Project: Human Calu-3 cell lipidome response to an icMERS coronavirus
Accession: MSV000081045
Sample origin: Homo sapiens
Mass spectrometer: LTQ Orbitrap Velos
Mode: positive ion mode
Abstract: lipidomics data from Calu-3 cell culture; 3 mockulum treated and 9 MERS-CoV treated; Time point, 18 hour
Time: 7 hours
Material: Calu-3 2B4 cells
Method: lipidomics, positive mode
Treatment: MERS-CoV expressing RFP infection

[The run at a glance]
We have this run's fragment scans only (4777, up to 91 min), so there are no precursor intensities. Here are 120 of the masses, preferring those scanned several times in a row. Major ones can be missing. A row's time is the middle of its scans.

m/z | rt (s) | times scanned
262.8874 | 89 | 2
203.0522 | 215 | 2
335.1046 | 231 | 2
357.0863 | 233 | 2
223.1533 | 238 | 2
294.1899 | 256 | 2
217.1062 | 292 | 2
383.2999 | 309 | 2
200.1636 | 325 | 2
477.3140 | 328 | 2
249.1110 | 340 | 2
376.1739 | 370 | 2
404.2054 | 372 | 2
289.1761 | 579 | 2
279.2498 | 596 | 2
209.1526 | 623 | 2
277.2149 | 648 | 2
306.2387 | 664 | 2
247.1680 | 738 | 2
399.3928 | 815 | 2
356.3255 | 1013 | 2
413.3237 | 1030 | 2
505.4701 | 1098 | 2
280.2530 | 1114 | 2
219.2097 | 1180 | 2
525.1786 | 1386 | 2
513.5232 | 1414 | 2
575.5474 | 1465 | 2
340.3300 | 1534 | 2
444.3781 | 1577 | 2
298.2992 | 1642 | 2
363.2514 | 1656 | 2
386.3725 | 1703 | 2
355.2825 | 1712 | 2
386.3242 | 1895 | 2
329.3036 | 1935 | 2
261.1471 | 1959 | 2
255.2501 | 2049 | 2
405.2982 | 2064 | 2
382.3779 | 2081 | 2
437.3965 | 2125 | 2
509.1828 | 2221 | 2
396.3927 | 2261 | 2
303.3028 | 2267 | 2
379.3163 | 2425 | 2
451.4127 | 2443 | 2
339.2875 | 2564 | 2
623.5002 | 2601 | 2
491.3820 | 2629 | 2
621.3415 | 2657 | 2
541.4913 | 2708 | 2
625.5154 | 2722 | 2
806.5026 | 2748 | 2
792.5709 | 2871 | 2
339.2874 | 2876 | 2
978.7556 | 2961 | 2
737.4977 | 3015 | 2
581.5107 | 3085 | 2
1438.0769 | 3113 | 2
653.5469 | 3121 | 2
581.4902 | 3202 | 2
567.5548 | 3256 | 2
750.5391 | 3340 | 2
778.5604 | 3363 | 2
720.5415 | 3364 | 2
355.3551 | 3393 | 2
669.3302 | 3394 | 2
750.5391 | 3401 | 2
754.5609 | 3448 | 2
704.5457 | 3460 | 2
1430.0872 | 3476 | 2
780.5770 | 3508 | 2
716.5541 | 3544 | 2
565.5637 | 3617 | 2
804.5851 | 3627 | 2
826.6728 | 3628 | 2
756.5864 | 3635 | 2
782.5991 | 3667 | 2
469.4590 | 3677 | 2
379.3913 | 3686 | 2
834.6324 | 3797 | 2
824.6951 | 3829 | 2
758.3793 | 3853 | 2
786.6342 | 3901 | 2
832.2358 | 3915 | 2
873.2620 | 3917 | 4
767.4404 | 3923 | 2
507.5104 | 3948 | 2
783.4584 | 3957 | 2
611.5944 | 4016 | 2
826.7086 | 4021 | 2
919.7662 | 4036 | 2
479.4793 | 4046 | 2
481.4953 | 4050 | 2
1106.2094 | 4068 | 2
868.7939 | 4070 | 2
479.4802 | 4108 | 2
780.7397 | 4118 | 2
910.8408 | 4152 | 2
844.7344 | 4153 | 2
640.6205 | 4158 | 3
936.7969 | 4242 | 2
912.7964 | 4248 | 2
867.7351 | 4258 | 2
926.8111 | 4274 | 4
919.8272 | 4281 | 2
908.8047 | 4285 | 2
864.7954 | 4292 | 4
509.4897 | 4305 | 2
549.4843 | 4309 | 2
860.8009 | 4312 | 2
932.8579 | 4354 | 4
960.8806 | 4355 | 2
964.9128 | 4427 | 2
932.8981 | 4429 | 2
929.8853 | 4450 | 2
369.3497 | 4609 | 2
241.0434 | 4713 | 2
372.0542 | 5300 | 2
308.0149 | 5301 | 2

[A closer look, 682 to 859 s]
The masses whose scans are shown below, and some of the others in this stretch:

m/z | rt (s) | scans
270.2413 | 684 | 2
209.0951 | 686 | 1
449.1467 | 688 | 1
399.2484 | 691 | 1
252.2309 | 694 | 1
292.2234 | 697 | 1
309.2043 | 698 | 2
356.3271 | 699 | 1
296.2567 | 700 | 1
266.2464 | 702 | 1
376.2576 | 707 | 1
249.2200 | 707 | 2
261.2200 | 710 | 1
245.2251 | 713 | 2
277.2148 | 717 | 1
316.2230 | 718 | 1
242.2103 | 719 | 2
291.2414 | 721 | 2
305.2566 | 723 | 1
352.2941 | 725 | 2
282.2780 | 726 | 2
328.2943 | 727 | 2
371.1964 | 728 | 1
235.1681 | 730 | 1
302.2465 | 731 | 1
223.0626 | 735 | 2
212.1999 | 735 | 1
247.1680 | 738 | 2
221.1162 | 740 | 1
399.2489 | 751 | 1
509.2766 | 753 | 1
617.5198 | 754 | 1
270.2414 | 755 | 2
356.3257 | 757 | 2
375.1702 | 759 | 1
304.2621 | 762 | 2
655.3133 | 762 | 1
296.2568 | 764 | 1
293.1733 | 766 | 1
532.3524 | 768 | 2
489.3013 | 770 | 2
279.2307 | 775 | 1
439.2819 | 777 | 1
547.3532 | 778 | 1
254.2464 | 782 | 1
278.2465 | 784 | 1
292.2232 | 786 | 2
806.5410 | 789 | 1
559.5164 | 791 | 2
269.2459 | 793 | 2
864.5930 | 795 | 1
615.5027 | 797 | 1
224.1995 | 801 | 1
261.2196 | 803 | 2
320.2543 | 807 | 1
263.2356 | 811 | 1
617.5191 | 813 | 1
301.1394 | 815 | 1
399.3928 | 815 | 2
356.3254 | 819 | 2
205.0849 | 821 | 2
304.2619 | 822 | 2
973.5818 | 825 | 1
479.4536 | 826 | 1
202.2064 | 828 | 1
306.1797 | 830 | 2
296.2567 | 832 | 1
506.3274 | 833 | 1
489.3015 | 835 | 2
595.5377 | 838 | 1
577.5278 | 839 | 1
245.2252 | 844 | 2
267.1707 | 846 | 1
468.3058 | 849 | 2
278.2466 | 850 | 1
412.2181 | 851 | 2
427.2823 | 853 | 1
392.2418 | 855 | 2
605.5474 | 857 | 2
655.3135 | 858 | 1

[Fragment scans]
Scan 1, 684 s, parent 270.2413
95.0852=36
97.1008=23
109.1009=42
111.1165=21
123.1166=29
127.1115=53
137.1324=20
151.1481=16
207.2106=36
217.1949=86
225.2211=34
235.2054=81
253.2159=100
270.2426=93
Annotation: The ion is C16H32NO2+.
Peak assignments: 270.2426 = precursor | 253.2159 = C16H29O2+ | 235.2054 = C16H27O+ | 225.2211 = C15H29O+ | 217.1949 = C16H25+ | 207.2106 = C15H27+ | 151.1481 = C11H19+ | 137.1324 = C10H17+ | 127.1115 = C8H15O+ | 123.1166 = C9H15+ | 111.1165 = C8H15+ | 109.1009 = C8H13+ | 97.1008 = C7H13+ | 95.0852 = C7H11+

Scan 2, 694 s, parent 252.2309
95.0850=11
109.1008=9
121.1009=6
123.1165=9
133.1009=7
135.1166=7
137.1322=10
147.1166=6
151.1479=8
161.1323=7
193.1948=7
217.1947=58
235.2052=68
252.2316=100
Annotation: The ion is C16H30NO+.
Peak assignments: 252.2316 = precursor | 235.2052 = C16H27O+ | 217.1947 = C16H25+ | 193.1948 = C14H25+ | 151.1479 = C11H19+ | 137.1322 = C10H17+ | 135.1166 = C10H15+ | 133.1009 = C10H13+ | 123.1165 = C9H15+ | 121.1009 = C9H13+ | 109.1008 = C8H13+ | 95.0850 = C7H11+

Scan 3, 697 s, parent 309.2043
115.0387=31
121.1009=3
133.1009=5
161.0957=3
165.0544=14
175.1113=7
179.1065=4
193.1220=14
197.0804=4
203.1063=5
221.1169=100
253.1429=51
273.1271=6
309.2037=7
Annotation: Ion C18H29O4+, likely [M+H]+ of C18H28O4; structure open.
Peak assignments: 309.2037 = precursor | 253.1429 = C14H21O4+ | 221.1169 = C13H17O3+ | 197.0804 = C10H13O4+ | 193.1220 = C12H17O2+ | 179.1065 = C11H15O2+ | 175.1113 = C12H15O+ | 165.0544 = C9H9O3+ | 133.1009 = C10H13+ | 115.0387 = C5H7O3+

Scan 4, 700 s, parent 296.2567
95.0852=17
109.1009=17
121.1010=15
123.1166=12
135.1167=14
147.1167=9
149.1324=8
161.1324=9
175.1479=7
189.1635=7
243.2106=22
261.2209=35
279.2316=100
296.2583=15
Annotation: The ion is C18H34NO2+. Likely class: Fatty Acyls.
Peak assignments: 296.2583 = precursor | 279.2316 = C18H31O2+ | 261.2209 = C18H29O+ | 243.2106 = C18H27+ | 161.1324 = C12H17+ | 149.1324 = C11H17+ | 147.1167 = C11H15+ | 135.1167 = C10H15+ | 123.1166 = C9H15+ | 121.1010 = C9H13+ | 109.1009 = C8H13+ | 95.0852 = C7H11+

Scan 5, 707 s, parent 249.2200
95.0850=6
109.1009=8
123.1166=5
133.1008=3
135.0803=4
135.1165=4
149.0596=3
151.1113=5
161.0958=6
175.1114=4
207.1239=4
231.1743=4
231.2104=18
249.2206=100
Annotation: The ion is C17H29O+.
Peak assignments: 249.2206 = precursor | 231.2104 = C17H27+ | 151.1113 = C10H15O+ | 135.1165 = C10H15+ | 135.0803 = C9H11O+ | 133.1008 = C10H13+ | 123.1166 = C9H15+ | 109.1009 = C8H13+ | 95.0850 = C7H11+

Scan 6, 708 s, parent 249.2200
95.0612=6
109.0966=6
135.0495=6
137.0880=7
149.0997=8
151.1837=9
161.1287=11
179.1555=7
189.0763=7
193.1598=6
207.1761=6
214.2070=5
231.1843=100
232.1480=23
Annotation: The ion is C17H29O+. A better scan would help confirm this. Some main peaks are unassigned, so the spectrum may be mixed.

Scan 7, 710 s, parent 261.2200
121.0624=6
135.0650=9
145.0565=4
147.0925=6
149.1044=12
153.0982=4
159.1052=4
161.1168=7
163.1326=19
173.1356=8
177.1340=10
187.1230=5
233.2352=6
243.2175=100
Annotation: The ion is C18H29O+. Another ion of the same compound would help confirm this. Some main peaks are unassigned, so the spectrum may be mixed.

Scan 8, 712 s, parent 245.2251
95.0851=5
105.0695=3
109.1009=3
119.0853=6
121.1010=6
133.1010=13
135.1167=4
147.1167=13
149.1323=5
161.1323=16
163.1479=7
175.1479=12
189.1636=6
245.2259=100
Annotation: The ion is C18H29+.
Peak assignments: 245.2259 = precursor | 189.1636 = C14H21+ | 175.1479 = C13H19+ | 163.1479 = C12H19+ | 161.1323 = C12H17+ | 149.1323 = C11H17+ | 147.1167 = C11H15+ | 135.1167 = C10H15+ | 133.1010 = C10H13+ | 121.1010 = C9H13+ | 119.0853 = C9H11+ | 109.1009 = C8H13+ | 105.0695 = C8H9+ | 95.0851 = C7H11+

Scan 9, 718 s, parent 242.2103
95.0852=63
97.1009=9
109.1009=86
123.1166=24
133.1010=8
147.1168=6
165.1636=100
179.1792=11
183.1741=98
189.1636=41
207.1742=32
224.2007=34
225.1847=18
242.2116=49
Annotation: The ion is C14H28NO2+.
Peak assignments: 242.2116 = precursor | 225.1847 = C14H25O2+ | 224.2007 = C14H26NO+ | 207.1742 = C14H23O+ | 189.1636 = C14H21+ | 183.1741 = C12H23O+ | 179.1792 = C13H23+ | 165.1636 = C12H21+ | 147.1168 = C11H15+ | 133.1010 = C10H13+ | 123.1166 = C9H15+ | 109.1009 = C8H13+ | 97.1009 = C7H13+ | 95.0852 = C7H11+

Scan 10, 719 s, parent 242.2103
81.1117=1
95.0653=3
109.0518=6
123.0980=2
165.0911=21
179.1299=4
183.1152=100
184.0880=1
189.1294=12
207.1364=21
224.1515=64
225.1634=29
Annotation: Ion formula probably C14H28NO2+. Some main peaks are unassigned, so the spectrum may be mixed.

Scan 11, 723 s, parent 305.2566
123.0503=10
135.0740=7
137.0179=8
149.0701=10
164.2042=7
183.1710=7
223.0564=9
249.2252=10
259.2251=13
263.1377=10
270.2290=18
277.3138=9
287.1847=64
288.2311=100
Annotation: Ion formula probably C19H33N2O+.
Peak assignments: 288.2311 = C19H30NO+ | 149.0701 = C8H9N2O+

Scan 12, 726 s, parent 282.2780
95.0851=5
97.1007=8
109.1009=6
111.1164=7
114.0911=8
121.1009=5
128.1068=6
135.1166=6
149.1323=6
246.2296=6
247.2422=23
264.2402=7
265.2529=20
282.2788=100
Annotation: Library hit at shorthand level: FA 18:1 amide | C18H35NO | [M+H]+. Double-bond position and branching are not determined.
Peak assignments: 282.2788 = precursor | 265.2529 = C18H33O+ | 247.2422 = C18H31+ | 149.1323 = C11H17+ | 135.1166 = C10H15+ | 128.1068 = C7H14NO+ | 121.1009 = C9H13+ | 114.0911 = C6H12NO+ | 111.1164 = C8H15+ | 109.1009 = C8H13+ | 97.1007 = C7H13+ | 95.0851 = C7H11+

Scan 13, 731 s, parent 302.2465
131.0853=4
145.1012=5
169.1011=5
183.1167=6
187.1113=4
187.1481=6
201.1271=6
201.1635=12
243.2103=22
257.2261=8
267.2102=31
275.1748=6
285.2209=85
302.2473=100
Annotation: The ion is C20H32NO+.
Peak assignments: 302.2473 = precursor | 285.2209 = C20H29O+ | 267.2102 = C20H27+ | 257.2261 = C19H29+ | 243.2103 = C18H27+ | 201.1635 = C15H21+ | 201.1271 = C14H17O+ | 187.1481 = C14H19+ | 187.1113 = C13H15O+ | 145.1012 = C11H13+ | 131.0853 = C10H11+

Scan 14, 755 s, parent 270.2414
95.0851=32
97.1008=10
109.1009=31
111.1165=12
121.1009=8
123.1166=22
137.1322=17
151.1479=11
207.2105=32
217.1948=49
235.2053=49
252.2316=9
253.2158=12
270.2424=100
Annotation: The ion is C16H32NO2+.
Peak assignments: 270.2424 = precursor | 253.2158 = C16H29O2+ | 252.2316 = C16H30NO+ | 235.2053 = C16H27O+ | 217.1948 = C16H25+ | 207.2105 = C15H27+ | 151.1479 = C11H19+ | 137.1322 = C10H17+ | 123.1166 = C9H15+ | 121.1009 = C9H13+ | 111.1165 = C8H15+ | 109.1009 = C8H13+ | 97.1008 = C7H13+ | 95.0851 = C7H11+

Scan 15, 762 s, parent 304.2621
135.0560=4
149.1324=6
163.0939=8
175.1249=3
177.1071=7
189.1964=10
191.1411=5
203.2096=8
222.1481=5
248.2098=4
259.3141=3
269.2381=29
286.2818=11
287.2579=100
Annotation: The ion is C20H34NO+. A better scan would help confirm this. Some main peaks are unassigned, so the spectrum may be mixed.

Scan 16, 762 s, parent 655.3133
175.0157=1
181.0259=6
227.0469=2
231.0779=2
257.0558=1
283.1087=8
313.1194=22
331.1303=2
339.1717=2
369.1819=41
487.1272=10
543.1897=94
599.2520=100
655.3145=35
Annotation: Mass differences fit C4H8 to 599.2520. Formula candidates: C40H44N2NaO5+ 0.18. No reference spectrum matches.

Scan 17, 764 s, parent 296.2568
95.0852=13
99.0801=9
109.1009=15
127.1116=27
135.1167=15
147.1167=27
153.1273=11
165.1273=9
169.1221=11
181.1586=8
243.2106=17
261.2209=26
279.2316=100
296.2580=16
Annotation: The ion is C18H34NO2+.
Peak assignments: 296.2580 = precursor | 279.2316 = C18H31O2+ | 261.2209 = C18H29O+ | 243.2106 = C18H27+ | 181.1586 = C12H21O+ | 169.1221 = C10H17O2+ | 165.1273 = C11H17O+ | 153.1273 = C10H17O+ | 147.1167 = C11H15+ | 135.1167 = C10H15+ | 127.1116 = C8H15O+ | 109.1009 = C8H13+ | 99.0801 = C6H11O+ | 95.0852 = C7H11+

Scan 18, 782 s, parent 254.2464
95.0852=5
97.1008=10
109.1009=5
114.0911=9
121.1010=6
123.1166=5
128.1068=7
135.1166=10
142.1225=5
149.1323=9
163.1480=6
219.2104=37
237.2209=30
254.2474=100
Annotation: Ion C16H32NO+, likely [M+H]+ of C16H31NO; structure open. Likely class: Fatty Acyls.
Peak assignments: 254.2474 = precursor | 237.2209 = C16H29O+ | 219.2104 = C16H27+ | 142.1225 = C8H16NO+ | 135.1166 = C10H15+ | 128.1068 = C7H14NO+ | 123.1166 = C9H15+ | 121.1010 = C9H13+ | 114.0911 = C6H12NO+ | 109.1009 = C8H13+ | 97.1008 = C7H13+ | 95.0852 = C7H11+

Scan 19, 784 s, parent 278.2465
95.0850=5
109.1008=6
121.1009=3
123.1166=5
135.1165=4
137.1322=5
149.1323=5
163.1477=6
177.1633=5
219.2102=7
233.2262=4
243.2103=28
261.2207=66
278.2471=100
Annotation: The ion is C18H32NO+.
Peak assignments: 278.2471 = precursor | 261.2207 = C18H29O+ | 243.2103 = C18H27+ | 233.2262 = C17H29+ | 219.2102 = C16H27+ | 177.1633 = C13H21+ | 163.1477 = C12H19+ | 149.1323 = C11H17+ | 137.1322 = C10H17+ | 135.1165 = C10H15+ | 123.1166 = C9H15+ | 121.1009 = C9H13+ | 109.1008 = C8H13+ | 95.0850 = C7H11+

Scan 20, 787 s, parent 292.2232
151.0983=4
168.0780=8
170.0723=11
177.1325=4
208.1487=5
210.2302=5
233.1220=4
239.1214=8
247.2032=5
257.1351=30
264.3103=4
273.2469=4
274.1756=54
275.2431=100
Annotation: Ion formula probably C16H31NNaO2+. Another ion of the same compound would help confirm this. Some main peaks are unassigned, so the spectrum may be mixed.

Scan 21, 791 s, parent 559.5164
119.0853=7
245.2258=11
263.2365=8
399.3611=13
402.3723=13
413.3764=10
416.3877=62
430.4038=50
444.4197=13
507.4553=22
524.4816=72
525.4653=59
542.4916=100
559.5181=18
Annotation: Ion formula probably C36H67N2O2+.
Peak assignments: 559.5181 = precursor | 542.4916 = C36H64NO2+ | 524.4816 = C36H62NO+ | 444.4197 = C30H54NO+ | 430.4038 = C29H52NO+ | 416.3877 = C28H50NO+ | 413.3764 = C29H49O+ | 402.3723 = C27H48NO+ | 399.3611 = C28H47O+ | 263.2365 = C18H31O+ | 245.2258 = C18H29+ | 119.0853 = C9H11+

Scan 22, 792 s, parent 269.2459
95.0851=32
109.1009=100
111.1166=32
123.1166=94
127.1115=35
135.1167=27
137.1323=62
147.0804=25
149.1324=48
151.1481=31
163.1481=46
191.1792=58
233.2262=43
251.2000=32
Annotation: The ion is C17H33O2+.
Peak assignments: 233.2262 = C17H29+ | 191.1792 = C14H23+ | 151.1481 = C11H19+ | 137.1323 = C10H17+ | 135.1167 = C10H15+ | 127.1115 = C8H15O+ | 123.1166 = C9H15+ | 111.1166 = C8H15+ | 109.1009 = C8H13+ | 95.0851 = C7H11+

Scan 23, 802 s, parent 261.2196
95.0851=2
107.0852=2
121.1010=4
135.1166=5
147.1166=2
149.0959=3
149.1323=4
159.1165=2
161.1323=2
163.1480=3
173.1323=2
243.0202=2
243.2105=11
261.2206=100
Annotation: The ion is C18H29O+.
Peak assignments: 261.2206 = precursor | 243.2105 = C18H27+ | 173.1323 = C13H17+ | 163.1480 = C12H19+ | 161.1323 = C12H17+ | 159.1165 = C12H15+ | 149.1323 = C11H17+ | 149.0959 = C10H13O+ | 147.1166 = C11H15+ | 135.1166 = C10H15+ | 121.1010 = C9H13+ | 107.0852 = C8H11+ | 95.0851 = C7H11+

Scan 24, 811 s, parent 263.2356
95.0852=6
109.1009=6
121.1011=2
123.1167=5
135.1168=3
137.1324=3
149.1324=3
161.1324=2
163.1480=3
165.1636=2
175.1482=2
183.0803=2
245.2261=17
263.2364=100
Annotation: Likely the lipid FA 18:2 (C18H32O2, [M+H-H2O]+).
Peak assignments: 263.2364 = precursor | 245.2261 = C18H29+ | 175.1482 = C13H19+ | 165.1636 = C12H21+ | 163.1480 = C12H19+ | 161.1324 = C12H17+ | 149.1324 = C11H17+ | 137.1324 = C10H17+ | 135.1168 = C10H15+ | 123.1167 = C9H15+ | 121.1011 = C9H13+ | 109.1009 = C8H13+ | 95.0852 = C7H11+

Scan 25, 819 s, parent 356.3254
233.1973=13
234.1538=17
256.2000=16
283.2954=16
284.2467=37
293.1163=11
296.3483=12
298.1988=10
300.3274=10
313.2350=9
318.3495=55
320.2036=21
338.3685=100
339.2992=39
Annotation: Mass differences fit NH3 to 339.2992. No formula scored well. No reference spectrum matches.

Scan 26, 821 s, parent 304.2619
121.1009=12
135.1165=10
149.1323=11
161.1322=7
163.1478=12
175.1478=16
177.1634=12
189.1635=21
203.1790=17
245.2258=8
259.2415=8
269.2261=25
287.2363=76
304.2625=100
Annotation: The ion is C20H34NO+. Likely class: Fatty Acyls.
Peak assignments: 304.2625 = precursor | 287.2363 = C20H31O+ | 269.2261 = C20H29+ | 259.2415 = C19H31+ | 245.2258 = C18H29+ | 203.1790 = C15H23+ | 189.1635 = C14H21+ | 177.1634 = C13H21+ | 175.1478 = C13H19+ | 163.1478 = C12H19+ | 161.1322 = C12H17+ | 149.1323 = C11H17+ | 135.1165 = C10H15+ | 121.1009 = C9H13+

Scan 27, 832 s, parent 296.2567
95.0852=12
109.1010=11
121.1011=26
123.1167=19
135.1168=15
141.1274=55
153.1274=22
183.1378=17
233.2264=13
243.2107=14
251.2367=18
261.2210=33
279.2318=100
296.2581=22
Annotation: The ion is C18H34NO2+.
Peak assignments: 296.2581 = precursor | 279.2318 = C18H31O2+ | 261.2210 = C18H29O+ | 251.2367 = C17H31O+ | 243.2107 = C18H27+ | 233.2264 = C17H29+ | 183.1378 = C11H19O2+ | 153.1274 = C10H17O+ | 141.1274 = C9H17O+ | 135.1168 = C10H15+ | 123.1167 = C9H15+ | 121.1011 = C9H13+ | 109.1010 = C8H13+ | 95.0852 = C7H11+

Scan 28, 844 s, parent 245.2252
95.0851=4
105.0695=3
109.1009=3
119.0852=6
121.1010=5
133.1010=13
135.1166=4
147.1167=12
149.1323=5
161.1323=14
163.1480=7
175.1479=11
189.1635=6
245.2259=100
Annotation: The ion is C18H29+.
Peak assignments: 245.2259 = precursor | 189.1635 = C14H21+ | 175.1479 = C13H19+ | 163.1480 = C12H19+ | 161.1323 = C12H17+ | 149.1323 = C11H17+ | 147.1167 = C11H15+ | 135.1166 = C10H15+ | 133.1010 = C10H13+ | 121.1010 = C9H13+ | 119.0852 = C9H11+ | 109.1009 = C8H13+ | 105.0695 = C8H9+ | 95.0851 = C7H11+

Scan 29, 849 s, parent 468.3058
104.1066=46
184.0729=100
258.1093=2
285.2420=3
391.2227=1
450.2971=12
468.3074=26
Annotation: Fragments are those of a lysophosphatidylcholine. Mass fits LPC 14:0, C22H46NO7P, as [M+H]+.
Peak assignments: 468.3074 = precursor | 450.2971 = C22H45NO6P+ | 184.0729 = C5H15NO4P+ | 104.1066 = C5H14NO+

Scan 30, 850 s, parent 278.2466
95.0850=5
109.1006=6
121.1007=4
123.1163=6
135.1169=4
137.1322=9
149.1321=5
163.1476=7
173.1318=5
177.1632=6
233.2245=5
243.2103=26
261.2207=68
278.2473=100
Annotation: The ion is C18H32NO+.
Peak assignments: 278.2473 = precursor | 261.2207 = C18H29O+ | 243.2103 = C18H27+ | 177.1632 = C13H21+ | 163.1476 = C12H19+ | 149.1321 = C11H17+ | 137.1322 = C10H17+ | 135.1169 = C10H15+ | 123.1163 = C9H15+ | 121.1007 = C9H13+ | 109.1006 = C8H13+ | 95.0850 = C7H11+

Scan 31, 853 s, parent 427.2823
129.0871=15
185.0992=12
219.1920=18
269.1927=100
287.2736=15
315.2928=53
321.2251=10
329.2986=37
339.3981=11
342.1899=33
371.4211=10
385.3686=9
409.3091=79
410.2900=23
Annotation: Ion formula probably C27H39O4+. A better scan would help confirm this. Some main peaks are unassigned, so the spectrum may be mixed.

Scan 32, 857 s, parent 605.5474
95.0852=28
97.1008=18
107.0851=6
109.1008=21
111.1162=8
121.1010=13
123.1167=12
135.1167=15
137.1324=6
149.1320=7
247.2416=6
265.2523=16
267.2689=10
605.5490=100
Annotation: Ion C39H73O4+, likely [M+H-H2O]+ of C39H74O5; structure open. Likely class: Glycerolipids.
Peak assignments: 605.5490 = precursor | 267.2689 = C18H35O+ | 265.2523 = C18H33O+ | 247.2416 = C18H31+ | 149.1320 = C11H17+ | 137.1324 = C10H17+ | 135.1167 = C10H15+ | 123.1167 = C9H15+ | 121.1010 = C9H13+ | 111.1162 = C8H15+ | 109.1008 = C8H13+ | 107.0851 = C8H11+ | 97.1008 = C7H13+ | 95.0852 = C7H11+

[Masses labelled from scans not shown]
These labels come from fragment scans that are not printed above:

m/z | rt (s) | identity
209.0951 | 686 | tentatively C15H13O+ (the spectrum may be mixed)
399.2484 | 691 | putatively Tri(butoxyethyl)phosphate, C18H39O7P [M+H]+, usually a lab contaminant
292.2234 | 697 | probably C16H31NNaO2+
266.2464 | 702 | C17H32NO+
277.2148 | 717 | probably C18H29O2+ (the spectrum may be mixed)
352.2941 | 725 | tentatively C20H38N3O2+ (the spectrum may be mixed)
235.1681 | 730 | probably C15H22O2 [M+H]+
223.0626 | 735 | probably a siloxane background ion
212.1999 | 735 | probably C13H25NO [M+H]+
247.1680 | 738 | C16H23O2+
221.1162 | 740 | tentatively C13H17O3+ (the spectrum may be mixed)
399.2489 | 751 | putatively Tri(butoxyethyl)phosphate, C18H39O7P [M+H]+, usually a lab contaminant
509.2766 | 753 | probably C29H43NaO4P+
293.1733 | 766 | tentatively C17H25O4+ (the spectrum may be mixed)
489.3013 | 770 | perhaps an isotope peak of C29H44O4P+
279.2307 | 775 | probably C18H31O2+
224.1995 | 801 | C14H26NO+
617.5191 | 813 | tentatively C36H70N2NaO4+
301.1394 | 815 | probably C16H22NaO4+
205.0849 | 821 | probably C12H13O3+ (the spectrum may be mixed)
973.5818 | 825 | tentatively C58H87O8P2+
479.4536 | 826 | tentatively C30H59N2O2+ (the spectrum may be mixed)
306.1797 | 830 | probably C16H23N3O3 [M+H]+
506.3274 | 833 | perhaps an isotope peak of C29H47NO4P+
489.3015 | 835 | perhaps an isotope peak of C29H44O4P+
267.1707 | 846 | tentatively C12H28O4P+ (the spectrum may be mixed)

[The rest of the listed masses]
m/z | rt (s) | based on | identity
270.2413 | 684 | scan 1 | C16H32NO2+
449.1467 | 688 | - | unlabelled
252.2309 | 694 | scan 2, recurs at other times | C16H30NO+ (perhaps background, or a peak's tail)
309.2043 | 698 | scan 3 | probably C18H28O4 [M+H]+
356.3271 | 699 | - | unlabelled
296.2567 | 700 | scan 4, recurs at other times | C18H34NO2+ (perhaps background, or a peak's tail)
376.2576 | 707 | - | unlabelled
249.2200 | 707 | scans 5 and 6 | C17H29O+
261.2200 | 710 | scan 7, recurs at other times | probably C18H29O+ (the spectrum may be mixed) (perhaps background, or a peak's tail)
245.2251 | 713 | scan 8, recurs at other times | C18H29+ (perhaps background, or a peak's tail)
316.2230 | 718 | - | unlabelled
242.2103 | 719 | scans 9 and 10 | C14H28NO2+
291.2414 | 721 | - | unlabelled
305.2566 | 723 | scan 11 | tentatively C19H33N2O+
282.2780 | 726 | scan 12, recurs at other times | putatively FA 18:1 amide, C18H35NO [M+H]+, usually a lab contaminant (perhaps background, or a peak's tail)
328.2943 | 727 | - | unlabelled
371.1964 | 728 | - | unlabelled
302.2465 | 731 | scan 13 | C20H32NO+
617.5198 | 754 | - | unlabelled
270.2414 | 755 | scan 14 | C16H32NO2+
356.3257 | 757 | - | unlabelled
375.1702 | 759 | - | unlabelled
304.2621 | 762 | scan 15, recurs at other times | probably C20H34NO+ (the spectrum may be mixed) (perhaps background, or a peak's tail)
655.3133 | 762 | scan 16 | unlabelled
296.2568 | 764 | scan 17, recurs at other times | C18H34NO2+ (perhaps background, or a peak's tail)
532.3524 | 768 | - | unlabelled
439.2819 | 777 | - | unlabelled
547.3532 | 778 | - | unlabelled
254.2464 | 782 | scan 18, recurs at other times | probably C16H31NO [M+H]+ (perhaps background, or a peak's tail)
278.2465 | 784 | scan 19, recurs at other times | C18H32NO+ (perhaps background, or a peak's tail)
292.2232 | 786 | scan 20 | tentatively C16H31NNaO2+ (the spectrum may be mixed)
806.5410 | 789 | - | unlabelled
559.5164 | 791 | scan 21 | tentatively C36H67N2O2+
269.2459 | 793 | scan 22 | C17H33O2+
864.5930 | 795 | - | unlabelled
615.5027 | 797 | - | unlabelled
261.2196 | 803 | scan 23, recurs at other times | C18H29O+ (perhaps background, or a peak's tail)
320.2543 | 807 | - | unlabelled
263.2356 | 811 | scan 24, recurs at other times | likely FA 18:2, C18H32O2 [M+H-H2O]+ (perhaps background, or a peak's tail)
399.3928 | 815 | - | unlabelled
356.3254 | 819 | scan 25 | unlabelled
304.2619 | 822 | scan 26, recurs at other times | C20H34NO+ (perhaps background, or a peak's tail)
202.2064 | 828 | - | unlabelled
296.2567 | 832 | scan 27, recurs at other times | C18H34NO2+ (perhaps background, or a peak's tail)
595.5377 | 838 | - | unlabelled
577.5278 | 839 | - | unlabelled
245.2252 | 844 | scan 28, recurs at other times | C18H29+ (perhaps background, or a peak's tail)
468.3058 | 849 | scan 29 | LPC 14:0, C22H46NO7P [M+H]+
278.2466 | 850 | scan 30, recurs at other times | C18H32NO+ (perhaps background, or a peak's tail)
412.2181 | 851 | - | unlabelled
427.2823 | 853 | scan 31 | tentatively C27H39O4+ (the spectrum may be mixed)
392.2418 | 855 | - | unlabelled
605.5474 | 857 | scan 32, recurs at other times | probably C39H74O5 [M+H-H2O]+ (perhaps background, or a peak's tail)
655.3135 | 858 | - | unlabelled